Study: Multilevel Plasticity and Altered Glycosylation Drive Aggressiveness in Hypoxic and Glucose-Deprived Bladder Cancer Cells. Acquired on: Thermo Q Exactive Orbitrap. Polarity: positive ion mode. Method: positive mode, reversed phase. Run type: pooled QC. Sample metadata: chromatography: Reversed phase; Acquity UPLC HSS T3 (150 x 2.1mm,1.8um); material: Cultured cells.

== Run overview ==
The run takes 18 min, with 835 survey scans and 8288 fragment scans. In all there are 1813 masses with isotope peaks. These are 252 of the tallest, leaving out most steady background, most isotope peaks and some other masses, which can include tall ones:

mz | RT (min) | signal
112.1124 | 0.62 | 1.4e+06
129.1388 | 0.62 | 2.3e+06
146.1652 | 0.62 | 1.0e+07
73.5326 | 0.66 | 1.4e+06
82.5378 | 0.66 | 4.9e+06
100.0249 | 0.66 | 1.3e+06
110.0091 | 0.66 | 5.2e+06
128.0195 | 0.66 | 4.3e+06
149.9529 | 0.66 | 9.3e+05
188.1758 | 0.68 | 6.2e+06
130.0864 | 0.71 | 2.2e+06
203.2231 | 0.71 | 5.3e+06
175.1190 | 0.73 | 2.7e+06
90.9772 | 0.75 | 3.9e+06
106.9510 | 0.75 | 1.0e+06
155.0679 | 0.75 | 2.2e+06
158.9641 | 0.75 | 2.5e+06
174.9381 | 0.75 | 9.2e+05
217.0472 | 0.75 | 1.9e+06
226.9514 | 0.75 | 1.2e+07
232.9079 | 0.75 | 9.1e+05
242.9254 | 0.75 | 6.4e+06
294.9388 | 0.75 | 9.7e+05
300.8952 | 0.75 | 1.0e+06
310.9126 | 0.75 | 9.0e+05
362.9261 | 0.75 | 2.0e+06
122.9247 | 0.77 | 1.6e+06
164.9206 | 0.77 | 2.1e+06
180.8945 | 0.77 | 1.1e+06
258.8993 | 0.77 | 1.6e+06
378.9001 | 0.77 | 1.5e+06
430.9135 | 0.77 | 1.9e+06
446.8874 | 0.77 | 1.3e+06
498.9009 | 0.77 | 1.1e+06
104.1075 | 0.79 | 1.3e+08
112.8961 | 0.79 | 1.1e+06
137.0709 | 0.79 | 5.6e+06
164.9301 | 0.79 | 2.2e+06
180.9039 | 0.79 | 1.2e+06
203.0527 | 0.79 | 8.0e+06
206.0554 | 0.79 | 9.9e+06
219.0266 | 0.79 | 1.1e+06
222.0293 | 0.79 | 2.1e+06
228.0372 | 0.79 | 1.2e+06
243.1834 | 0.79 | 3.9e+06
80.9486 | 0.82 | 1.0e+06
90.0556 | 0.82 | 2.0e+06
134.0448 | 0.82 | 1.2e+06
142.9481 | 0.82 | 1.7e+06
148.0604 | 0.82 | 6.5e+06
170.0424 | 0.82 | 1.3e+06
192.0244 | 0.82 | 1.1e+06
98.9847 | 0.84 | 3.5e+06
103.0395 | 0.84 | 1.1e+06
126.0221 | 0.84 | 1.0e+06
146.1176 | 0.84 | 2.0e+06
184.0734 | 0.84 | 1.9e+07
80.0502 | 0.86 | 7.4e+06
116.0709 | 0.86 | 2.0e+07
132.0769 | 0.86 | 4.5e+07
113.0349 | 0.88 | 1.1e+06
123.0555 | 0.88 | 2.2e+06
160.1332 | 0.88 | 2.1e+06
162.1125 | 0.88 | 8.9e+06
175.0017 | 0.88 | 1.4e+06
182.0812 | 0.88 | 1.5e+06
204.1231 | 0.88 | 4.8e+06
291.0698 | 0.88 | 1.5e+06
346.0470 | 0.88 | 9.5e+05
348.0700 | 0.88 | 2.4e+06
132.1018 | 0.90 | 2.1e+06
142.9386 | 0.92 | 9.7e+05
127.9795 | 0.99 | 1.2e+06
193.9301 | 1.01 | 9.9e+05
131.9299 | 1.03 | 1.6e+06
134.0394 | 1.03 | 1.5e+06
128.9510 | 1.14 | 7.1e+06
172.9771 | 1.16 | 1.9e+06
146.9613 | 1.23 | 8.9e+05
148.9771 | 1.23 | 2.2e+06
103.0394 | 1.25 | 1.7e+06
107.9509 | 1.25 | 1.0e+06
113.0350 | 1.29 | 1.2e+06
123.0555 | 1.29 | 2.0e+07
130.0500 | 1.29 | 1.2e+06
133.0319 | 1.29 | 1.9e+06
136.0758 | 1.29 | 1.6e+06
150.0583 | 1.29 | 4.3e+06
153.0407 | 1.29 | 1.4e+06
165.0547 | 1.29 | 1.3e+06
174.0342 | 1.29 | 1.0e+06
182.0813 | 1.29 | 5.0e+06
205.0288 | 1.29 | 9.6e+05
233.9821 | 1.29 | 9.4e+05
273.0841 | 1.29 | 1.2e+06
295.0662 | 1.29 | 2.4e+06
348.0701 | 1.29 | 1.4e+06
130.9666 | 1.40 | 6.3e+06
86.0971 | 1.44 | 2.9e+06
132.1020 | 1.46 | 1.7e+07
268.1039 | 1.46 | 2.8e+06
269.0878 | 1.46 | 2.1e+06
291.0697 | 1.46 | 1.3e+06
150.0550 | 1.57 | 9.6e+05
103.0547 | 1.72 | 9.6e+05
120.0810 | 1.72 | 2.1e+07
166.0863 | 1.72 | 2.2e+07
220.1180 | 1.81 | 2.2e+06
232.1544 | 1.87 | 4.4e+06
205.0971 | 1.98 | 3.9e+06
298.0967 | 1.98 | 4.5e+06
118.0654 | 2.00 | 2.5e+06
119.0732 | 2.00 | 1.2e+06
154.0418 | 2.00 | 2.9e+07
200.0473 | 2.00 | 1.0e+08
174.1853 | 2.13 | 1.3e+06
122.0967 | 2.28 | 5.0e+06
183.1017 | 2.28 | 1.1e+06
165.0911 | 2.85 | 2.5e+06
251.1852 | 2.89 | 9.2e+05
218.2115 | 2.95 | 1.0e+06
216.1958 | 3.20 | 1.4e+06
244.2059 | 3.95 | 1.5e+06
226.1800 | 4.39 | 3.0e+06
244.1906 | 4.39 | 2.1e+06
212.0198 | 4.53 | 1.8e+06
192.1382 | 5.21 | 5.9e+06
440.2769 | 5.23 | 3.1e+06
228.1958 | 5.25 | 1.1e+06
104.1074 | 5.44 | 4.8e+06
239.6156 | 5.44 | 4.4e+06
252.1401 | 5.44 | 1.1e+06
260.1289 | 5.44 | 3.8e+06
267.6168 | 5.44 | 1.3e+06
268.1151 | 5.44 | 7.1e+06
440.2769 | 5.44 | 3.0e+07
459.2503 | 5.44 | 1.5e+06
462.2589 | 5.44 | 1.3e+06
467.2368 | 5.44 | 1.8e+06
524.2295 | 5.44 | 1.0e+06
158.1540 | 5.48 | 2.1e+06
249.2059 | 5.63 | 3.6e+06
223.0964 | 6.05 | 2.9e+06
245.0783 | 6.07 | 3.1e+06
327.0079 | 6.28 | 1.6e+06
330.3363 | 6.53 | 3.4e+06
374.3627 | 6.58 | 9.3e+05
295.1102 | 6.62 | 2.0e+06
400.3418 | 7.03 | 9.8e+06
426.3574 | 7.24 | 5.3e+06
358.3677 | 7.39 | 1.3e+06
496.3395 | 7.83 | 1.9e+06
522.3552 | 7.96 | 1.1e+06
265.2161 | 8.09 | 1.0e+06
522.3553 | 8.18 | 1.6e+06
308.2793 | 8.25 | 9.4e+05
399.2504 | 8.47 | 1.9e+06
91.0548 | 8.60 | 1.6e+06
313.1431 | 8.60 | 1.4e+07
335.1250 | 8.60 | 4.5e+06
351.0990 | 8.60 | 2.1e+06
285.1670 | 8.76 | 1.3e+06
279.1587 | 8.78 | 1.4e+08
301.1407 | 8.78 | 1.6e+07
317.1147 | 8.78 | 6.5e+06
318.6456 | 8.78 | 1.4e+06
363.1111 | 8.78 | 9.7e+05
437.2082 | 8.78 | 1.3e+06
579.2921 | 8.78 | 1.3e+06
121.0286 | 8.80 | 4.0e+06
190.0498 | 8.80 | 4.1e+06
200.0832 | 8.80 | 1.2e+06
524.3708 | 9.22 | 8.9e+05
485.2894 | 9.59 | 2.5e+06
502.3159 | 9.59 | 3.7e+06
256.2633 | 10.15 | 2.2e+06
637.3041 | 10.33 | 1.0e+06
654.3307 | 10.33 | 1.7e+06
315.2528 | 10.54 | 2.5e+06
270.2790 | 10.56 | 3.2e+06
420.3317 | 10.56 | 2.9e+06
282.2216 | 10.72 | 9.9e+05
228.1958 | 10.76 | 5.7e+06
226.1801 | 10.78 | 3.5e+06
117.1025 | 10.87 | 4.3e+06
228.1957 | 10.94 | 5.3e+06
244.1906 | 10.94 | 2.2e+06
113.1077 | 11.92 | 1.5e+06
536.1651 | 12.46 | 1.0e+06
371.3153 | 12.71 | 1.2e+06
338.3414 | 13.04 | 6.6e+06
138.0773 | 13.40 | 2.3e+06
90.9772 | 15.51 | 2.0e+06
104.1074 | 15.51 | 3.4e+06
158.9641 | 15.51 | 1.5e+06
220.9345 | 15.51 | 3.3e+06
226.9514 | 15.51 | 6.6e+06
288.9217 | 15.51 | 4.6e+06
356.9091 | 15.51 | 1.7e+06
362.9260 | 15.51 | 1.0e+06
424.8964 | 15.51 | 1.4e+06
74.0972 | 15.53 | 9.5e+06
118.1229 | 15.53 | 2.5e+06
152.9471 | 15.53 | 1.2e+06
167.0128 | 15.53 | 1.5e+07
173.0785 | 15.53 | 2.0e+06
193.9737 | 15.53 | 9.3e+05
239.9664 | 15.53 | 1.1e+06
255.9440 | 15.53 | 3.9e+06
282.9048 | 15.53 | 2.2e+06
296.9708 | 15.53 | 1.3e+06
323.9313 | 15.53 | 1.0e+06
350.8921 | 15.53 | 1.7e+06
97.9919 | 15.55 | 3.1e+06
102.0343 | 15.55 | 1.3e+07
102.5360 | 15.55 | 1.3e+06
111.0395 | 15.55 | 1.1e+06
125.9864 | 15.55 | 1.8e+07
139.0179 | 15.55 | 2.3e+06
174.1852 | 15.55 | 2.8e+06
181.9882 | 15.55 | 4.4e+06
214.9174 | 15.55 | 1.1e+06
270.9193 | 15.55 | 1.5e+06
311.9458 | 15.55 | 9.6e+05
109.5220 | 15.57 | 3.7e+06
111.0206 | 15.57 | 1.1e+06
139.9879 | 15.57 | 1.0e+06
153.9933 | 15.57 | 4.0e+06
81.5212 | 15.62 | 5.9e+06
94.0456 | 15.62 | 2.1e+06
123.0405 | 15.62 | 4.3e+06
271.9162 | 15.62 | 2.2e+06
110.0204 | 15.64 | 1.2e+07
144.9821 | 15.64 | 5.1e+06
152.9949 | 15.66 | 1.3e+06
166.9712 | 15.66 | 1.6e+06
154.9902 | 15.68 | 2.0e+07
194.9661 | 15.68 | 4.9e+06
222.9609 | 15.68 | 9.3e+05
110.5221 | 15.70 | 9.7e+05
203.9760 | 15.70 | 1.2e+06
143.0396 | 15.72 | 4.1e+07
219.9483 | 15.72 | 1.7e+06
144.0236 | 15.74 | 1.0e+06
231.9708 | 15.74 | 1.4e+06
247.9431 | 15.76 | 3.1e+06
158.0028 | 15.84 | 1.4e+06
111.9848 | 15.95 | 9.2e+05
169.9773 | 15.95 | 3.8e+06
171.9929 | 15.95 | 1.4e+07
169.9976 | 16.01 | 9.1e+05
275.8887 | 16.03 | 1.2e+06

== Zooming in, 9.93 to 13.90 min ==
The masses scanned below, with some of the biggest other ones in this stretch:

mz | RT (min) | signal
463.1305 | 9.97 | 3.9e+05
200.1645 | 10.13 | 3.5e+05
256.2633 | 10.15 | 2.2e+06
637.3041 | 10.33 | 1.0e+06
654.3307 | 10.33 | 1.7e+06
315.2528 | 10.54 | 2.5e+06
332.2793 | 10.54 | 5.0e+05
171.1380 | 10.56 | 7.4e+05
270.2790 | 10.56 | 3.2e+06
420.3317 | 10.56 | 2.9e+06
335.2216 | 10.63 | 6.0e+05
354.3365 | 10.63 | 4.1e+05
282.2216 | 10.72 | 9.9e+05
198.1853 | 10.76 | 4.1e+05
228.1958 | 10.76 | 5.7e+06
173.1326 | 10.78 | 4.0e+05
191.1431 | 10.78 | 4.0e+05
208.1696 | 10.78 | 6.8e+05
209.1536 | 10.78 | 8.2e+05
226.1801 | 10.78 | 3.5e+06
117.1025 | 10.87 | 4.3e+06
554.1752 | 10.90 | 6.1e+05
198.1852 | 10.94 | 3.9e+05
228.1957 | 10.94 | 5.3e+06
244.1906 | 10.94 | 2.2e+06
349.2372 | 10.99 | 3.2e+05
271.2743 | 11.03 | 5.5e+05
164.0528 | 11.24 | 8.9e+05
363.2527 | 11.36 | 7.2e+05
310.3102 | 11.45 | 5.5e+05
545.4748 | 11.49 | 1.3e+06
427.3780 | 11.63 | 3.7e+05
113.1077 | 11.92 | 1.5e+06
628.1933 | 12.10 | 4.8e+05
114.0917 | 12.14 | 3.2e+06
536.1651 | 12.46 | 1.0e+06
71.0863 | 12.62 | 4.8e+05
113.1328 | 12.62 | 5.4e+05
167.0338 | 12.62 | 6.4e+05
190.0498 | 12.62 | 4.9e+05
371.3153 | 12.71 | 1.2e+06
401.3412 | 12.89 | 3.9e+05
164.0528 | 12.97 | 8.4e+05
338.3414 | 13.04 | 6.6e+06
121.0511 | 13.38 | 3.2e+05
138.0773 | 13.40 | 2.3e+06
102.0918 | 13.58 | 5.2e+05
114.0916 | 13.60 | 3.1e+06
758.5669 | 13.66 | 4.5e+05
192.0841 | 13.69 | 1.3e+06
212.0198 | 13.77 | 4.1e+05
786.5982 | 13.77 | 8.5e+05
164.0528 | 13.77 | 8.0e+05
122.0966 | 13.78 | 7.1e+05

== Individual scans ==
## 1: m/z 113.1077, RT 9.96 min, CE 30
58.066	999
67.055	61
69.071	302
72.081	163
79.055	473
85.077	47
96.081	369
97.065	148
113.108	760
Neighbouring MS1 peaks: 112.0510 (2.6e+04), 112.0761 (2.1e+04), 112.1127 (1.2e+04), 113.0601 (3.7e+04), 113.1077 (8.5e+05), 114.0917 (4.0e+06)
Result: C6H13N2+; most likely C6H12N2 as [M+H]+. No structure assigned. Confidence 0.72.
Assigned peaks: 113.108: precursor; 96.081: C6H10N+ (NH3 lost); 85.077: C4H9N2+ (C2H4 lost); 72.081: C4H10N+ (C2H3N lost); 69.071: C5H9+ (CH4N2 lost); 67.055: C5H7+ (CH6N2 lost); 58.066: C3H8N+ (C3H5N lost)

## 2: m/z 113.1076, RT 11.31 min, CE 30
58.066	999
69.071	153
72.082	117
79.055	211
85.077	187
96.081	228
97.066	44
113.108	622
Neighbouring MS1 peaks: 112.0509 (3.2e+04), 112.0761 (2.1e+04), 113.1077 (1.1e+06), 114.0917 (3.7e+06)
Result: C6H13N2+; most likely C6H12N2 as [M+H]+. No structure assigned. Confidence 0.73.
Assigned peaks: 113.108: precursor; 96.081: C6H10N+ (NH3 lost); 85.077: C4H9N2+ (C2H4 lost); 72.082: C4H10N+ (C2H3N lost); 69.071: C5H9+ (CH4N2 lost); 58.066: C3H8N+ (C3H5N lost)

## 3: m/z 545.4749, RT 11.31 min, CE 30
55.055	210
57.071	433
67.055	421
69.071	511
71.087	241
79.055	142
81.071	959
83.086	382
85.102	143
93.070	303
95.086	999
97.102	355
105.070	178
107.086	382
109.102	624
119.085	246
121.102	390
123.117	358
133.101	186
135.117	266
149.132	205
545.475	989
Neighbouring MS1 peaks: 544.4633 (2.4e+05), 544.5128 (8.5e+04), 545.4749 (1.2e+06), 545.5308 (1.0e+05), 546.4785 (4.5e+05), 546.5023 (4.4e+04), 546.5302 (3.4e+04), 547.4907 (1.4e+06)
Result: Small ions: 135.117 C10H15+, 123.117 C9H15+, 121.102 C9H13+, 119.085 C9H11+, 109.102 C8H13+, 107.086 C8H11+, 105.070 C8H9+, 97.102 C7H13+, 95.086 C7H11+, 93.070 C7H9+, 85.102 C6H13+, 83.086 C6H11+, 81.071 C6H9+, 79.055 C6H7+, 69.071 C5H9+, 67.055 C5H7+, 55.055 C4H7+. Ranked ion formulas (unconfirmed): C36H65OS+, score 0.41. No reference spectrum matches.

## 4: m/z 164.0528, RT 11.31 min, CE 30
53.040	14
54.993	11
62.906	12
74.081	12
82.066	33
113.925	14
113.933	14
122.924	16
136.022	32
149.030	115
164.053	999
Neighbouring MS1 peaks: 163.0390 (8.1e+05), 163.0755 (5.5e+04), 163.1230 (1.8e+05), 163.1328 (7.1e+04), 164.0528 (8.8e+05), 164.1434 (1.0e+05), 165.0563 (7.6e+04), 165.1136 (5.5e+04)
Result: C9H10NS+; most likely C9H9NS as [M+H]+. No structure assigned. Confidence 0.76.
Assigned peaks: 164.053: precursor; 149.030: C8H7NS+•; 136.022: C7H6NS+ (C2H4 lost); 82.066: C5H8N+ (C4H2S lost); 53.040: C4H5+
Ranked candidates for C9H9NS [M+H]+: 2-ethyl-1,3-benzothiazole, CCc1nc2ccccc2s1 27%; other 73%

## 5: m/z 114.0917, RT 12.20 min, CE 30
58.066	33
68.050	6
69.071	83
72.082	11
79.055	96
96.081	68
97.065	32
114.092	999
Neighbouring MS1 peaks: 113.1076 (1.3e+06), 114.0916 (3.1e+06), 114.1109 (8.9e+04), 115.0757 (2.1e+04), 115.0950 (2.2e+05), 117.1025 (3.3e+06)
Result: Composition C6H12NO+; not identified further. Confidence 1.00.
Assigned peaks: 114.092: precursor; 97.065: C6H9O+ (NH3 lost); 96.081: C6H10N+ (H2O lost); 79.055: C6H7+ (H2O + NH3 lost); 72.082: C4H10N+ (C2H2O lost); 69.071: C5H9+ (CH3NO lost); 68.050: C4H6N+ (C2H6O lost); 58.066: C3H8N+ (C3H4O lost)

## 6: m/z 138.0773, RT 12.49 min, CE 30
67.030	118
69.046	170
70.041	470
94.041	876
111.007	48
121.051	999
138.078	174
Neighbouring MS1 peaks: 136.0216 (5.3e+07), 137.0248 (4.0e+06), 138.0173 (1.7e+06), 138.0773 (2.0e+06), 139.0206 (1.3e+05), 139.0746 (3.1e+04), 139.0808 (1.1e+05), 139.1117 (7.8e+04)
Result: C5H8N5+; most likely C5H7N5 as [M+H]+. No structure assigned. Confidence 0.73.
Assigned peaks: 138.078: precursor; 121.051: C5H5N4+ (NH3 lost); 94.041: C4H4N3+ (CH4N2 lost); 69.046: C3H5N2+ (C2H3N3 lost); 67.030: C3H3N2+ (C2H5N3 lost)

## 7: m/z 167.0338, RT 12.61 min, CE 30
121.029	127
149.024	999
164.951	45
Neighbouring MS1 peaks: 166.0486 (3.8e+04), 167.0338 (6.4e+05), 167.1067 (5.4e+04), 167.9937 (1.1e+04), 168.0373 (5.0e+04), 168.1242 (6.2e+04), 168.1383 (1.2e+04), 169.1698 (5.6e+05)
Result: Composition C8H7O4+; not identified further. Confidence 1.00.
Assigned peaks: 149.024: C8H5O3+ (H2O lost); 121.029: C7H5O2+ (CH2O2 lost)
Ranked candidates for C8H6O4 [M+H]+: Terephthalic acid, O=C(O)c1ccc(C(=O)O)cc1 12%; other 88%

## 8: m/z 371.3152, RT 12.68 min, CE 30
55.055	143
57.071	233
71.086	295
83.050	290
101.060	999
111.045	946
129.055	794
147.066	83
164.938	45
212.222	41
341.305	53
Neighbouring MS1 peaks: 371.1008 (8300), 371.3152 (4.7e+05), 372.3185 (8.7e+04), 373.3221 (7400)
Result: [M+H]+, C22H42O4, CCCCC(CC)COC(=O)CCCCC(=O)OCC(CC)CCCC, Di(2-ethylhexyl) adipate [level 2]. Belongs to Fatty Acyls.
Assigned peaks: 147.066: C6H11O4+; 129.055: C6H9O3+; 111.045: C6H7O2+; 101.060: C5H9O2+; 83.050: C5H7O+; 71.086: C5H11+; 57.071: C4H9+ from *CCCC; 55.055: C4H7+

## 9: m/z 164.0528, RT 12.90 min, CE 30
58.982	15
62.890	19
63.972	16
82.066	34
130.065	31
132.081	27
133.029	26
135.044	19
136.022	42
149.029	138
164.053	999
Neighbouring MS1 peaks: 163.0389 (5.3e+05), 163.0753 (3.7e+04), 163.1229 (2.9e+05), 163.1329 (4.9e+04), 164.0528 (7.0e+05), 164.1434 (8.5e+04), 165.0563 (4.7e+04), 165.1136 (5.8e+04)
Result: C9H10NS+; most likely C9H9NS as [M+H]+. No structure assigned. Confidence 0.84.
Assigned peaks: 164.053: precursor; 149.029: C8H7NS+•; 136.022: C7H6NS+ (C2H4 lost); 132.081: C9H10N+ (S lost); 130.065: C9H8N+ (H2S lost); 82.066: C5H8N+ (C4H2S lost)
Ranked candidates for C9H9NS [M+H]+: 2-ethyl-1,3-benzothiazole, CCc1nc2ccccc2s1 43%; other 57%

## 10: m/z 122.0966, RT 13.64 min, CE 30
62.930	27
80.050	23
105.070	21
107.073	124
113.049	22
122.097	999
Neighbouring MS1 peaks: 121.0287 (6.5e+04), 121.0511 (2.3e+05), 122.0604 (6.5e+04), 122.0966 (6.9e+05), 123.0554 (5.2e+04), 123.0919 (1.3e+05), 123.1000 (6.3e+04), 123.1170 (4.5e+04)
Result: C8H12N+; most likely C8H11N as [M+H]+. No structure assigned. Confidence 0.94.
Assigned peaks: 122.097: precursor; 107.073: C7H9N+•; 105.070: C8H9+ (NH3 lost); 80.050: C5H6N+ (C3H6 lost)

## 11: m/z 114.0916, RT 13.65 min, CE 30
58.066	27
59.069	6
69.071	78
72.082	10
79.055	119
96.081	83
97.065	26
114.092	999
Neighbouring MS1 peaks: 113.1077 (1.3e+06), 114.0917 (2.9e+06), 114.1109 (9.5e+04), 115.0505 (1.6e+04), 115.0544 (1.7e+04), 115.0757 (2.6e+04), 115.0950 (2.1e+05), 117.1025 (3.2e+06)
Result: Composition C6H12NO+; not identified further. Confidence 1.00.
Assigned peaks: 114.092: precursor; 97.065: C6H9O+ (NH3 lost); 96.081: C6H10N+ (H2O lost); 79.055: C6H7+ (H2O + NH3 lost); 72.082: C4H10N+ (C2H2O lost); 69.071: C5H9+ (CH3NO lost); 58.066: C3H8N+ (C3H4O lost)

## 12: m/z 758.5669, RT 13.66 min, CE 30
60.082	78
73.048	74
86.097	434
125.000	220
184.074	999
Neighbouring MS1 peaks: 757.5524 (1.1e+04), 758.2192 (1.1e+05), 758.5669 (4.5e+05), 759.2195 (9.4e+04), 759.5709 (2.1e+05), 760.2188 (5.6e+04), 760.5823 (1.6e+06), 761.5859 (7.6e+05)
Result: PC 34:2, C42H80NO8P, [M+H]+; phosphatidylcholine by its class-specific fragments.
Assigned peaks: 184.074: C5H15NO4P+; 125.000: C2H6O4P+; 86.097: C5H12N+; 60.082: C3H10N+

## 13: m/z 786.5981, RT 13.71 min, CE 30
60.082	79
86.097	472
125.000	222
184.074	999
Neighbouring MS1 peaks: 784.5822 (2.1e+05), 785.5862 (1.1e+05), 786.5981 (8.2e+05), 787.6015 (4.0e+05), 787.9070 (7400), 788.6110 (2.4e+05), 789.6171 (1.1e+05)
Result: Fragments are those of a phosphatidylcholine. Mass fits PC 36:2, C44H84NO8P, as [M+H]+.
Assigned peaks: 184.074: C5H15NO4P+; 125.000: C2H6O4P+; 86.097: C5H12N+; 60.082: C3H10N+

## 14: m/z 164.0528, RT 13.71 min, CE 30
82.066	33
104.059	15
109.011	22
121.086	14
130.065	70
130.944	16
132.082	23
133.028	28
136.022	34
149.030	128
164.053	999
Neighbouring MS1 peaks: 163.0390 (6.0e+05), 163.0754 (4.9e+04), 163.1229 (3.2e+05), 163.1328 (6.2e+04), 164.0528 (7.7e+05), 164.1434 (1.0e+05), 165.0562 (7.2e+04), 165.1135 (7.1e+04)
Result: C9H10NS+; most likely C9H9NS as [M+H]+. No structure assigned. Confidence 0.86.
Assigned peaks: 164.053: precursor; 149.030: C8H7NS+•; 136.022: C7H6NS+ (C2H4 lost); 132.082: C9H10N+ (S lost); 130.065: C9H8N+ (H2S lost); 109.011: C6H5S+ (C3H5N lost); 82.066: C5H8N+ (C4H2S lost)
Ranked candidates for C9H9NS [M+H]+: 2-ethyl-1,3-benzothiazole, CCc1nc2ccccc2s1 21%; other 79%

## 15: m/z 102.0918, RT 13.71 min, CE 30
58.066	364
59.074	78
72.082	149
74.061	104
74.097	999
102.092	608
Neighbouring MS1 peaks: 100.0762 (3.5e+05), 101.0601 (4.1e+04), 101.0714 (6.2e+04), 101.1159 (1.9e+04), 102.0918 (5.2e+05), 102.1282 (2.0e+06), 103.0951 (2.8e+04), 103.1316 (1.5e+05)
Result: Composition C5H12NO+; not identified further. Confidence 0.94.
Assigned peaks: 102.092: precursor; 74.097: C4H12N+ (CO lost); 74.061: C3H8NO+ (C2H4 lost); 72.082: C4H10N+ (CH2O lost); 58.066: C3H8N+ (C2H4O lost)

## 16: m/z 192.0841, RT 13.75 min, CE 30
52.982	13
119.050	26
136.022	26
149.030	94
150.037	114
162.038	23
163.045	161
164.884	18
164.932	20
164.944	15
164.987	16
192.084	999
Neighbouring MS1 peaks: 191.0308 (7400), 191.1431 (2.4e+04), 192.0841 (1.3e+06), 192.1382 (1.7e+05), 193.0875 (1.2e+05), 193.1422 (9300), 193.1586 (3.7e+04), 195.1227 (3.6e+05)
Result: Composition C11H14NS+; not identified further. Confidence 0.99.
Assigned peaks: 192.084: precursor; 163.045: C9H9NS+•; 162.038: C9H8NS+ (C2H6 lost); 150.037: C8H8NS+ (C3H6 lost); 149.030: C8H7NS+•; 136.022: C7H6NS+ (C4H8 lost)

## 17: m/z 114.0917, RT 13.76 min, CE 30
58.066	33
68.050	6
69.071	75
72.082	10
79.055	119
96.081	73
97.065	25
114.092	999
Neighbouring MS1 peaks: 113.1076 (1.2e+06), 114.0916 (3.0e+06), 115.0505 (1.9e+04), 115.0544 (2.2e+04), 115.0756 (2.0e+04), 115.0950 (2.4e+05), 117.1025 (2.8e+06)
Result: Composition C6H12NO+; not identified further. Confidence 1.00.
Assigned peaks: 114.092: precursor; 97.065: C6H9O+ (NH3 lost); 96.081: C6H10N+ (H2O lost); 79.055: C6H7+ (H2O + NH3 lost); 72.082: C4H10N+ (C2H2O lost); 69.071: C5H9+ (CH3NO lost); 68.050: C4H6N+ (C2H6O lost); 58.066: C3H8N+ (C3H4O lost)

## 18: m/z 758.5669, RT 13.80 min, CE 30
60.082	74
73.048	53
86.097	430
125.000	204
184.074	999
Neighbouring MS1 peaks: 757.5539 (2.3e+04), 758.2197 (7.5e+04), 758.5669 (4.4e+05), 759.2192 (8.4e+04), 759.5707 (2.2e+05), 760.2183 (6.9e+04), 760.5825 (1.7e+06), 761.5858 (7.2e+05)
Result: Level 3: PC 34:2 | C42H80NO8P | [M+H]+.
Assigned peaks: 184.074: C5H15NO4P+; 125.000: C2H6O4P+; 86.097: C5H12N+; 60.082: C3H10N+

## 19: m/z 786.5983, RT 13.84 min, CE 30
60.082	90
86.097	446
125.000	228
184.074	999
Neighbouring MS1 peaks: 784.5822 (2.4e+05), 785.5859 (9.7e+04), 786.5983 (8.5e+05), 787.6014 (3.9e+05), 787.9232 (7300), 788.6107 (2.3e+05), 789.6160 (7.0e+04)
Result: PC 36:2, C44H84NO8P, [M+H]+; phosphatidylcholine by its class-specific fragments.
Assigned peaks: 184.074: C5H15NO4P+; 125.000: C2H6O4P+; 86.097: C5H12N+; 60.082: C3H10N+

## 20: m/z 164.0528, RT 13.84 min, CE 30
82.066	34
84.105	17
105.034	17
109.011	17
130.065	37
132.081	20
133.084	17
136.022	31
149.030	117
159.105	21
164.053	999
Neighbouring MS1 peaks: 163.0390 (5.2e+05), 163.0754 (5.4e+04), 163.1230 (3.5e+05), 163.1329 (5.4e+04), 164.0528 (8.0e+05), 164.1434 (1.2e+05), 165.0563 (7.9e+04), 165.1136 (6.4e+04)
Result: C9H10NS+; most likely C9H9NS as [M+H]+. No structure assigned. Confidence 0.85.
Assigned peaks: 164.053: precursor; 149.030: C8H7NS+•; 136.022: C7H6NS+ (C2H4 lost); 132.081: C9H10N+ (S lost); 130.065: C9H8N+ (H2S lost); 109.011: C6H5S+ (C3H5N lost); 82.066: C5H8N+ (C4H2S lost)
Ranked candidates for C9H9NS [M+H]+: 2-ethyl-1,3-benzothiazole, CCc1nc2ccccc2s1 21%; other 79%

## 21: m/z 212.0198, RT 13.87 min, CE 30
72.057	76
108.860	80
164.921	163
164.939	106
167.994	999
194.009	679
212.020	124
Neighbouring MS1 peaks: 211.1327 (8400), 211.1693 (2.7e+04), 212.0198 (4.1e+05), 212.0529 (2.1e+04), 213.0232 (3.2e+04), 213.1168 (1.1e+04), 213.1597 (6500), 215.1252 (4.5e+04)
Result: C9H10NOS2+; most likely C9H9NOS2 as [M+H]+. No structure assigned. Confidence 0.95. Likely class: Benzothiazoles.
Assigned peaks: 212.020: precursor; 194.009: C9H8NS2+ (H2O lost); 167.994: C7H6NS2+ (C2H4O lost)
Ranked candidates for C9H9NOS2 [M+H]+: 2-(1,3-benzothiazol-2-ylsulfanyl)ethanol, OCCSc1nc2ccccc2s1 39%; 1-(1,3-benzothiazol-2-ylsulfanyl)ethanol, CC(O)Sc1nc2ccccc2s1 15%; 3-(1-hydroxyethyl)-1,3-benzothiazole-2-thione, CC(O)n1c(=S)sc2ccccc21 5%; other 41%

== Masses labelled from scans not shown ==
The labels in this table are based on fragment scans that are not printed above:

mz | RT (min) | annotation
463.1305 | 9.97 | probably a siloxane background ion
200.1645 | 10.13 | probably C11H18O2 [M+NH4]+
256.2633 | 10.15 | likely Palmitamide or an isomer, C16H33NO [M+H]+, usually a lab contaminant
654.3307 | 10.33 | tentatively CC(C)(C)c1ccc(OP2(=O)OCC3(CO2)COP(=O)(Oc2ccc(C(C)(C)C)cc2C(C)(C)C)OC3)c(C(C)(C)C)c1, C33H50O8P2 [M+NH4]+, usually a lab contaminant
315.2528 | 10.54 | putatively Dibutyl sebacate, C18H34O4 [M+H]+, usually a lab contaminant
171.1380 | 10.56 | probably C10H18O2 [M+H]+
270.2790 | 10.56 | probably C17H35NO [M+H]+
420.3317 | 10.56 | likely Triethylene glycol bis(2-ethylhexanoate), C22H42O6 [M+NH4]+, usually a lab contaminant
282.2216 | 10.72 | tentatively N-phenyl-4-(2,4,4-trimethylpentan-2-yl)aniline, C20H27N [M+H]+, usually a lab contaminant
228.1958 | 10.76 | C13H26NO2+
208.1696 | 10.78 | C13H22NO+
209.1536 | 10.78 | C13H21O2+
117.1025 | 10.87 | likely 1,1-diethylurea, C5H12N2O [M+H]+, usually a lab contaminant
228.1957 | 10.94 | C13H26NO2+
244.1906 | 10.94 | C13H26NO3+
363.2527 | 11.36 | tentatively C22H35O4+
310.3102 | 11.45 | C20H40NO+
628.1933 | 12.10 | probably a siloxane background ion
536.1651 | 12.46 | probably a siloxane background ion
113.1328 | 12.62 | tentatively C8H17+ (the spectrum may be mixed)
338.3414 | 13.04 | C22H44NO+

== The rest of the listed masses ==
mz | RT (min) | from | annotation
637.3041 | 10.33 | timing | probably [M+H]+ of the molecule that gives 654.3307 (C33H50O8P2), usually a lab contaminant
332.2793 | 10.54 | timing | probably [M+NH4]+ of the molecule that gives 315.2528 (putatively Dibutyl sebacate), usually a lab contaminant
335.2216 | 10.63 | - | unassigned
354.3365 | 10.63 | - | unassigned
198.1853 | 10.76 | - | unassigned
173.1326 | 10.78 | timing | probably [M+H-2H2O]+ of the molecule that gives 209.1536 (C13H20O2)
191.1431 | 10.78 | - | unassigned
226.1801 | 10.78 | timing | probably [M+NH4]+ of the molecule that gives 209.1536 (C13H20O2)
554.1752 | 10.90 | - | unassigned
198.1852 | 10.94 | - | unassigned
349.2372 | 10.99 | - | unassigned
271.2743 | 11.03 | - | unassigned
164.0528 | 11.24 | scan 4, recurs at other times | probably C9H9NS [M+H]+ (perhaps background, or a peak's tail)
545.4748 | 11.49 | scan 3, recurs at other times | unassigned (perhaps background, or a peak's tail)
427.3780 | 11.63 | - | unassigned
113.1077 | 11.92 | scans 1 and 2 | probably C6H12N2 [M+H]+
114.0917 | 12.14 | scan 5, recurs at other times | C6H12NO+ (perhaps background, or a peak's tail)
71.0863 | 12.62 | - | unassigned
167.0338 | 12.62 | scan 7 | C8H7O4+
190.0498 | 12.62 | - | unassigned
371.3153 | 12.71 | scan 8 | putatively Di(2-ethylhexyl) adipate, C22H42O4 [M+H]+, usually a lab contaminant
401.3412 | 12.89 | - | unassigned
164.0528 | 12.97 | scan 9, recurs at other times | probably C9H9NS [M+H]+ (perhaps background, or a peak's tail)
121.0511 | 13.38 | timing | probably [M+H-NH3]+ of the molecule that gives 138.0773 (C5H7N5)
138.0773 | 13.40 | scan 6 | probably C5H7N5 [M+H]+
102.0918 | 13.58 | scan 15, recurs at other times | C5H12NO+ (perhaps background, or a peak's tail)
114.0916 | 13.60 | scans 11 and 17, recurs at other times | C6H12NO+ (perhaps background, or a peak's tail)
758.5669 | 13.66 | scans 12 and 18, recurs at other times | PC 34:2, C42H80NO8P [M+H]+ (perhaps background, or a peak's tail)
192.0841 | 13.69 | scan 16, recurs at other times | C11H14NS+ (perhaps background, or a peak's tail)
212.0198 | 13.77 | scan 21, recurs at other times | probably C9H9NOS2 [M+H]+ (perhaps background, or a peak's tail)
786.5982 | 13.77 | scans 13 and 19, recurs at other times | PC 36:2, C44H84NO8P [M+H]+ (perhaps background, or a peak's tail)
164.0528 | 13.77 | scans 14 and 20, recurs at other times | probably C9H9NS [M+H]+ (perhaps background, or a peak's tail)
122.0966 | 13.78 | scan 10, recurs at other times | probably C8H11N [M+H]+ (perhaps background, or a peak's tail)

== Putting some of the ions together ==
- At 10.33 min, 2 masses probably come from one molecule, tentatively CC(C)(C)c1ccc(OP2(=O)OCC3(CO2)COP(=O)(Oc2ccc(C(C)(C)C)cc2C(C)(C)C)OC3)c(C(C)(C)C)c1 (C33H50O8P2), usually a lab contaminant: 654.3307 [M+NH4]+ and 637.3041 [M+H]+.
- At 10.54 min, 2 masses probably come from one molecule, putatively Dibutyl sebacate (C18H34O4), usually a lab contaminant: 315.2528 [M+H]+ and 332.2793 [M+NH4]+.
- At 10.78 min, 3 masses probably come from one molecule, C13H20O2: 209.1536 [M+H]+, 226.1801 [M+NH4]+ and 173.1326 [M+H-2H2O]+.
- At 13.40 min, 2 masses probably come from one molecule, C5H7N5: 138.0773 [M+H]+ and 121.0511 [M+H-NH3]+.